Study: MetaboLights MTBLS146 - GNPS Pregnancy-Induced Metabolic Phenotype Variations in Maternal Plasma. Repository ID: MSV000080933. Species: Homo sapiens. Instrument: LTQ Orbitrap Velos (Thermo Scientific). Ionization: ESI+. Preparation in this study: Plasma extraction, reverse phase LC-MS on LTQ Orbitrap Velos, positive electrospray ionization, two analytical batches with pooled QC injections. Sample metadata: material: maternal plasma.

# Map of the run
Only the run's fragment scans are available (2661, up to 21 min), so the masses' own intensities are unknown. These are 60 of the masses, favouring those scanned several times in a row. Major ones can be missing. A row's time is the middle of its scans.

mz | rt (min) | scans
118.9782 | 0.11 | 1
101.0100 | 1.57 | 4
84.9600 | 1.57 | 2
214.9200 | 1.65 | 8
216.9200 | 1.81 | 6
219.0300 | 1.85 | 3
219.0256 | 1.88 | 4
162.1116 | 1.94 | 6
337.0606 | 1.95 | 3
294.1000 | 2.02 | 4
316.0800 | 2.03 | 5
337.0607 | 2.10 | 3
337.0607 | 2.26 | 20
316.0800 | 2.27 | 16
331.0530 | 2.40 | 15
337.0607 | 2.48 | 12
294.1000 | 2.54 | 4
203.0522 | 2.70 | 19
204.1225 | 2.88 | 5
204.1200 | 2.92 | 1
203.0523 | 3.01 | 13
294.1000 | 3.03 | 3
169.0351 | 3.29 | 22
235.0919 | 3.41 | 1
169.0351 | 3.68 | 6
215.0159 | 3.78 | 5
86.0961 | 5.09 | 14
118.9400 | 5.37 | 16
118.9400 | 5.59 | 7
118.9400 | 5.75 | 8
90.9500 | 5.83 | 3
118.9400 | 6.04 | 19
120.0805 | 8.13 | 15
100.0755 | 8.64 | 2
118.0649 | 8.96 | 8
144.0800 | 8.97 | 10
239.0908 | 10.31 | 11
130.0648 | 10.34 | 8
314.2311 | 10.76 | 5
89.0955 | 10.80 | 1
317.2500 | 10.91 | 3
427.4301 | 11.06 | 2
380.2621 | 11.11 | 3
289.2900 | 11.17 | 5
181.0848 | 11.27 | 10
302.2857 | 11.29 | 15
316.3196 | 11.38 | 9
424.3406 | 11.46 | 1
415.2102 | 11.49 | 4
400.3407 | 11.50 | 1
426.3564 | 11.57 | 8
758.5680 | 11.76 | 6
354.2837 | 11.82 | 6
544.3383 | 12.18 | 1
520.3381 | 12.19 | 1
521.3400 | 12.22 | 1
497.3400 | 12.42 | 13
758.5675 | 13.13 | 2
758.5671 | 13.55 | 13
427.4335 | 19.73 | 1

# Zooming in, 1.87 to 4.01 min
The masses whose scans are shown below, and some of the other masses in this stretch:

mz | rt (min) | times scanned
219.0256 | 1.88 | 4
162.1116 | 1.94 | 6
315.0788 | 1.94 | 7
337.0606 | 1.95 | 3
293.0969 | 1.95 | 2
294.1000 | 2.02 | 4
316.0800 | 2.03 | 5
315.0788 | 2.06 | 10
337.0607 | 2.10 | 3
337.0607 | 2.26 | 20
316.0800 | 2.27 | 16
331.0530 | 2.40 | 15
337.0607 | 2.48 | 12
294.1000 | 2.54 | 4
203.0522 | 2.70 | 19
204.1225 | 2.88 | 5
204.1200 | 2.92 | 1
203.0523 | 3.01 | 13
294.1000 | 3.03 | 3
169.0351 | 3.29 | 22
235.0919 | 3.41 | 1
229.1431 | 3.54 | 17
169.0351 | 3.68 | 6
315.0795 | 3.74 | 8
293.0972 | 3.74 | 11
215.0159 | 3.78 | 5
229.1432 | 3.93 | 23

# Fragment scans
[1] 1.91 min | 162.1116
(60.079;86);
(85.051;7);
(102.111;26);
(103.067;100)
Ion formula probably C7H16NO3+. A better scan would help confirm this. Some main peaks are unassigned, so the spectrum may be mixed.

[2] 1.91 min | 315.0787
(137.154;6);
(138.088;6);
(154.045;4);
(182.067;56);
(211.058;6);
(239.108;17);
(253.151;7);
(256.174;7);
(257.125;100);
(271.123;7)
Ion formula probably C10H16N2NaO8+. A better scan would help confirm this. Some main peaks are unassigned, so the spectrum may be mixed.

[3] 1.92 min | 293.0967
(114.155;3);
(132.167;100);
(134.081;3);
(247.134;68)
Composition C10H17N2O8+; not identified further. A better scan would help confirm this. Some main peaks are unassigned, so the spectrum may be mixed.

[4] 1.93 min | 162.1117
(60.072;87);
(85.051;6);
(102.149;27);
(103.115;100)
Ion formula probably C7H16NO3+. A better scan would help confirm this. Some main peaks are unassigned, so the spectrum may be mixed.

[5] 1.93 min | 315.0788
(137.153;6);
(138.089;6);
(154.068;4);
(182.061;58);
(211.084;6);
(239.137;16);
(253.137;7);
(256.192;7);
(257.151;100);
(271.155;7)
Ion formula probably C10H16N2NaO8+. A better scan would help confirm this. Some main peaks are unassigned, so the spectrum may be mixed.

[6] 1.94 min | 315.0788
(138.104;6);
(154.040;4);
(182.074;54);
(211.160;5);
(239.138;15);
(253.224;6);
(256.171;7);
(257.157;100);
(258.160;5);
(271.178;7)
Ion formula probably C10H16N2NaO8+. A better scan would help confirm this. Some main peaks are unassigned, so the spectrum may be mixed.

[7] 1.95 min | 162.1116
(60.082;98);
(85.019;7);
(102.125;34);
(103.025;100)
Composition C7H16NO3+; not identified further. A better scan would help confirm this. Some main peaks are unassigned, so the spectrum may be mixed.

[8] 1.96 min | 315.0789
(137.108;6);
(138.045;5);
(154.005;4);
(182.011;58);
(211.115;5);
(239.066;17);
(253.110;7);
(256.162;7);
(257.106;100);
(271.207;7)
Composition C10H16N2NaO8+; not identified further. A better scan would help confirm this. Some main peaks are unassigned, so the spectrum may be mixed.

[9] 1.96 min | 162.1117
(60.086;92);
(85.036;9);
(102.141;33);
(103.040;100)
Ion formula probably C7H16NO3+. A better scan would help confirm this. Some main peaks are unassigned, so the spectrum may be mixed.

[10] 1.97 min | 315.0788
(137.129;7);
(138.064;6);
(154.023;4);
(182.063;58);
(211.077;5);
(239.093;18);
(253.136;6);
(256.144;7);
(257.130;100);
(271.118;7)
Ion formula probably C10H16N2NaO8+. A better scan would help confirm this. Some main peaks are unassigned, so the spectrum may be mixed.

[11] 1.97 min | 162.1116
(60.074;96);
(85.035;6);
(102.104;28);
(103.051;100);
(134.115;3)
Ion formula probably C7H16NO3+. A better scan would help confirm this. Some main peaks are unassigned, so the spectrum may be mixed.

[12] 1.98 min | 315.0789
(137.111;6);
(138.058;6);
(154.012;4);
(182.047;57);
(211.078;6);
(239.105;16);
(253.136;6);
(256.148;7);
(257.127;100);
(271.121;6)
Ion formula probably C10H16N2NaO8+. A better scan would help confirm this. Some main peaks are unassigned, so the spectrum may be mixed.

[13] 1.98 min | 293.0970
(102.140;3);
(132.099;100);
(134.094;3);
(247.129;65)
Composition C10H17N2O8+; not identified further. A better scan would help confirm this.

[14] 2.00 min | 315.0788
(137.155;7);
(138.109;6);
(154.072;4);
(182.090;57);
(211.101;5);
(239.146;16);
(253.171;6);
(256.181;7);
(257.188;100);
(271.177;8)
Composition C10H16N2NaO8+; not identified further. A better scan would help confirm this. Some main peaks are unassigned, so the spectrum may be mixed.

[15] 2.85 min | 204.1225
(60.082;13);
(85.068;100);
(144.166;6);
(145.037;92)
Ion formula probably C9H18NO4+. A better scan would help confirm this. Some main peaks are unassigned, so the spectrum may be mixed.

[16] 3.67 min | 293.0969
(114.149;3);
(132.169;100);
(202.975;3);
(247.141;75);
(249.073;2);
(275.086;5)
Reads as metal adduct ion. A better scan would help confirm this. (p = 0.80)

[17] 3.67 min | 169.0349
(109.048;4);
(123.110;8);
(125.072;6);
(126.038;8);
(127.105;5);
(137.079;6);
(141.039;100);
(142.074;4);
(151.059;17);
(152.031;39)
Composition C5H5N4O3+; not identified further. A better scan would help confirm this.

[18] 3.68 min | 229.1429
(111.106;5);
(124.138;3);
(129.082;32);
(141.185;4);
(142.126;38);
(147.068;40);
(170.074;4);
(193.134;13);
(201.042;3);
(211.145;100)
Composition C12H21O4+; not identified further. A better scan would help confirm this. Some main peaks are unassigned, so the spectrum may be mixed.

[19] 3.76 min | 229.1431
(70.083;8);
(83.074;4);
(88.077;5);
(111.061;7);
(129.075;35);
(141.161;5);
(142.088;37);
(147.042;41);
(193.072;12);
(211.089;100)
Composition C12H21O4+; not identified further. A better scan would help confirm this. Some main peaks are unassigned, so the spectrum may be mixed.

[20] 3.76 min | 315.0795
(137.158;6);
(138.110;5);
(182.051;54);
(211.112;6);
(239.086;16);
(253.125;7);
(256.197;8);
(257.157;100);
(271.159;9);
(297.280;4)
Composition C10H16N2NaO8+; not identified further. A better scan would help confirm this. Some main peaks are unassigned, so the spectrum may be mixed.

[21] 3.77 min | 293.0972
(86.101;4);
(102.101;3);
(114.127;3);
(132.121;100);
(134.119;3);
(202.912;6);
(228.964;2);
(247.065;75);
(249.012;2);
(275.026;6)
Ion formula probably C10H17N2O8+. Another ion of the same compound would help confirm this. Some main peaks are unassigned, so the spectrum may be mixed.

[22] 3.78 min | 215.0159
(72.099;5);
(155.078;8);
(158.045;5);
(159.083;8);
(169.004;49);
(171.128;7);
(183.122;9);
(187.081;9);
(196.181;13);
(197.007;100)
Tentatively Citric acid, O=C(O)CC(O)(CC(=O)O)C(=O)O (C6H8O7, [M+Na]+). A better scan would help confirm this. (p = 0.58).
Annotated peaks: 197.007: C6H6NaO6+
Ranked candidates for C6H8O7 [M+Na]+: Citric acid, O=C(O)CC(O)(CC(=O)O)C(=O)O (0.58); 2-(dioxiran-3-ylmethyl)-2-hydroxybutanedioic acid, O=C(O)CC(O)(CC1OO1)C(=O)O (0.04); not listed (0.38)

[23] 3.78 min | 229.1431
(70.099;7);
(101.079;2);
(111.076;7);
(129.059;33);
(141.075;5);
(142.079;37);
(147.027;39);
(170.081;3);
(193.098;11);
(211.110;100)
Ion formula probably C12H21O4+. A better scan would help confirm this. Some main peaks are unassigned, so the spectrum may be mixed.

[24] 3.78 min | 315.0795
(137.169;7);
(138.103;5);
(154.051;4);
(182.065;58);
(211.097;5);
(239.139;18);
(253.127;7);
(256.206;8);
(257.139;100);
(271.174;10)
Composition C10H16N2NaO8+; not identified further. A better scan would help confirm this. Some main peaks are unassigned, so the spectrum may be mixed.

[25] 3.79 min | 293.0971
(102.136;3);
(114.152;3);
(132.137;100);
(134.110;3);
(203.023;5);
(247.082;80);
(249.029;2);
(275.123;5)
Ion formula probably C10H17N2O8+. Another ion of the same compound would help confirm this. Some main peaks are unassigned, so the spectrum may be mixed.

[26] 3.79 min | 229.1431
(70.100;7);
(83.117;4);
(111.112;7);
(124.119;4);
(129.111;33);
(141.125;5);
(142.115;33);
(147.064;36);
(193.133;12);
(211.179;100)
Ion formula probably C12H21O4+. A better scan would help confirm this. Some main peaks are unassigned, so the spectrum may be mixed.

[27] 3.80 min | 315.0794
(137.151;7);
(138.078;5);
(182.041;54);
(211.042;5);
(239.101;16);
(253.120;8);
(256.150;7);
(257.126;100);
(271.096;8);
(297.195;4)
Composition C10H16N2NaO8+; not identified further. A better scan would help confirm this. Some main peaks are unassigned, so the spectrum may be mixed.

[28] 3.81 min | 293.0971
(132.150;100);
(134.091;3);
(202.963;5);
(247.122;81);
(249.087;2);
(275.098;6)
Ion formula probably C10H17N2O8+. Another ion of the same compound would help confirm this. Some main peaks are unassigned, so the spectrum may be mixed.

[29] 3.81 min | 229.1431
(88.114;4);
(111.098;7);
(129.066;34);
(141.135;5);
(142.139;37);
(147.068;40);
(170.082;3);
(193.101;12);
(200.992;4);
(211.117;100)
Ion formula probably C12H21O4+. A better scan would help confirm this. Some main peaks are unassigned, so the spectrum may be mixed.

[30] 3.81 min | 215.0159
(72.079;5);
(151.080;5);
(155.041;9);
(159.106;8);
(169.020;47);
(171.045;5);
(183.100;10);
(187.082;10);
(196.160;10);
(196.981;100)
Composition C6H8NaO7+; not identified further. A better scan would help confirm this. Some main peaks are unassigned, so the spectrum may be mixed.

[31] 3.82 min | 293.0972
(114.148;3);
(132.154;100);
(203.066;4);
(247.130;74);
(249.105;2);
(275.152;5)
Ion formula probably C10H17N2O8+. Another ion of the same compound would help confirm this. Some main peaks are unassigned, so the spectrum may be mixed.

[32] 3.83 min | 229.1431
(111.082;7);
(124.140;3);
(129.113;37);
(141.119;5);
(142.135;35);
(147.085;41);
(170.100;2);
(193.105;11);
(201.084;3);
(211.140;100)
Ion formula probably C12H21O4+. A better scan would help confirm this. Some main peaks are unassigned, so the spectrum may be mixed.

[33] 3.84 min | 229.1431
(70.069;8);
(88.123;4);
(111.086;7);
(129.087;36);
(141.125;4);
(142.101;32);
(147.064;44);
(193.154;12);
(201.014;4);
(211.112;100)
Ion formula probably C12H21O4+. A better scan would help confirm this. Some main peaks are unassigned, so the spectrum may be mixed.

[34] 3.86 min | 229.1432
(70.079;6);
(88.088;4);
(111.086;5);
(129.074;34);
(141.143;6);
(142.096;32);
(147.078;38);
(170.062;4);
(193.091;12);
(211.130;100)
Ion formula probably C12H21O4+. A better scan would help confirm this. Some main peaks are unassigned, so the spectrum may be mixed.

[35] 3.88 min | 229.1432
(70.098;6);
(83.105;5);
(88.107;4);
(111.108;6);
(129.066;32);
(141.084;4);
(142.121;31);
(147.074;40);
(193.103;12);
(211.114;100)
Ion formula probably C12H21O4+. A better scan would help confirm this. Some main peaks are unassigned, so the spectrum may be mixed.

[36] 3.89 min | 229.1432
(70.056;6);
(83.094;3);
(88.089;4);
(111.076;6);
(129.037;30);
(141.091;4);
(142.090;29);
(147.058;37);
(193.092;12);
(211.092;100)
Ion formula probably C12H21O4+. A better scan would help confirm this. Some main peaks are unassigned, so the spectrum may be mixed.

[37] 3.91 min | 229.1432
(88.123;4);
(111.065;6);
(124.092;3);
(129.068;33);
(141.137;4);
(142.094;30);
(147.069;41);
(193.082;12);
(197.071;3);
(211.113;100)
Ion formula probably C12H21O4+. A better scan would help confirm this. Some main peaks are unassigned, so the spectrum may be mixed.

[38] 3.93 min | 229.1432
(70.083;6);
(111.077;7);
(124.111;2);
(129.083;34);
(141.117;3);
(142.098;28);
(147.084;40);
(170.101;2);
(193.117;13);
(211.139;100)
Ion formula probably C12H21O4+. Some main peaks are unassigned, so the spectrum may be mixed.

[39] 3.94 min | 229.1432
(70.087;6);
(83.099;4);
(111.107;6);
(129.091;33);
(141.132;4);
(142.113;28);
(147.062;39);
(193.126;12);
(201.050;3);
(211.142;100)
Ion formula probably C12H21O4+. A better scan would help confirm this. Some main peaks are unassigned, so the spectrum may be mixed.

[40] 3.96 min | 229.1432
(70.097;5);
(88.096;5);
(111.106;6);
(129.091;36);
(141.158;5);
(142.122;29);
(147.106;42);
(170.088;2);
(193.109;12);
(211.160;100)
Ion formula probably C12H21O4+. A better scan would help confirm this. Some main peaks are unassigned, so the spectrum may be mixed.

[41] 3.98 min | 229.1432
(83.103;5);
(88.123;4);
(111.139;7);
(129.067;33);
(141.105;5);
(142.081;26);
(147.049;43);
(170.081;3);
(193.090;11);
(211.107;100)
Ion formula probably C12H21O4+. A better scan would help confirm this. Some main peaks are unassigned, so the spectrum may be mixed.

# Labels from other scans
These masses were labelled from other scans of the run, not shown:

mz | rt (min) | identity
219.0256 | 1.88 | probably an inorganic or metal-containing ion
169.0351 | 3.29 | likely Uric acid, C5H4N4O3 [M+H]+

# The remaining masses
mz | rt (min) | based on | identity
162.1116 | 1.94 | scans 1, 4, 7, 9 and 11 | tentatively C7H16NO3+ (the spectrum may be mixed)
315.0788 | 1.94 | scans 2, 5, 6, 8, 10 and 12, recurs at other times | tentatively C10H16N2NaO8+ (the spectrum may be mixed) (perhaps background, or a peak's tail)
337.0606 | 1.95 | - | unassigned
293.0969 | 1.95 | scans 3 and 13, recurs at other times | probably C10H17N2O8+ (the spectrum may be mixed) (perhaps background, or a peak's tail)
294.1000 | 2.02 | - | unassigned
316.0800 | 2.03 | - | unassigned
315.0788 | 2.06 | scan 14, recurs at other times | probably C10H16N2NaO8+ (the spectrum may be mixed) (perhaps background, or a peak's tail)
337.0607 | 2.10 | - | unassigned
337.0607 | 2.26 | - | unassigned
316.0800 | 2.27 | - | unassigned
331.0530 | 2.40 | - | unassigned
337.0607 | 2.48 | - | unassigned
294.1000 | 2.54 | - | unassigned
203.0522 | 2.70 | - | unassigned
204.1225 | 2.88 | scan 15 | tentatively C9H18NO4+ (the spectrum may be mixed)
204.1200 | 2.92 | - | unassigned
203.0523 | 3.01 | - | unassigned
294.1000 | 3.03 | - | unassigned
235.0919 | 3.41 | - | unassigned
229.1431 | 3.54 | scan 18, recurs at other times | probably C12H21O4+ (the spectrum may be mixed) (perhaps background, or a peak's tail)
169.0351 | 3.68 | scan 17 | probably C5H5N4O3+
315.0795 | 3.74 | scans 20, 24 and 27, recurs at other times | probably C10H16N2NaO8+ (the spectrum may be mixed) (perhaps background, or a peak's tail)
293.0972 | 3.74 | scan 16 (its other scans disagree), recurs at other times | probably a metal adduct ion (perhaps background, or a peak's tail)
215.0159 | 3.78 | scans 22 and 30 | tentatively Citric acid, C6H8O7 [M+Na]+
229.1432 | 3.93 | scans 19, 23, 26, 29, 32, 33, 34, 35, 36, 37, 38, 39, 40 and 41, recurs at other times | probably C12H21O4+ (the spectrum may be mixed) (perhaps background, or a peak's tail)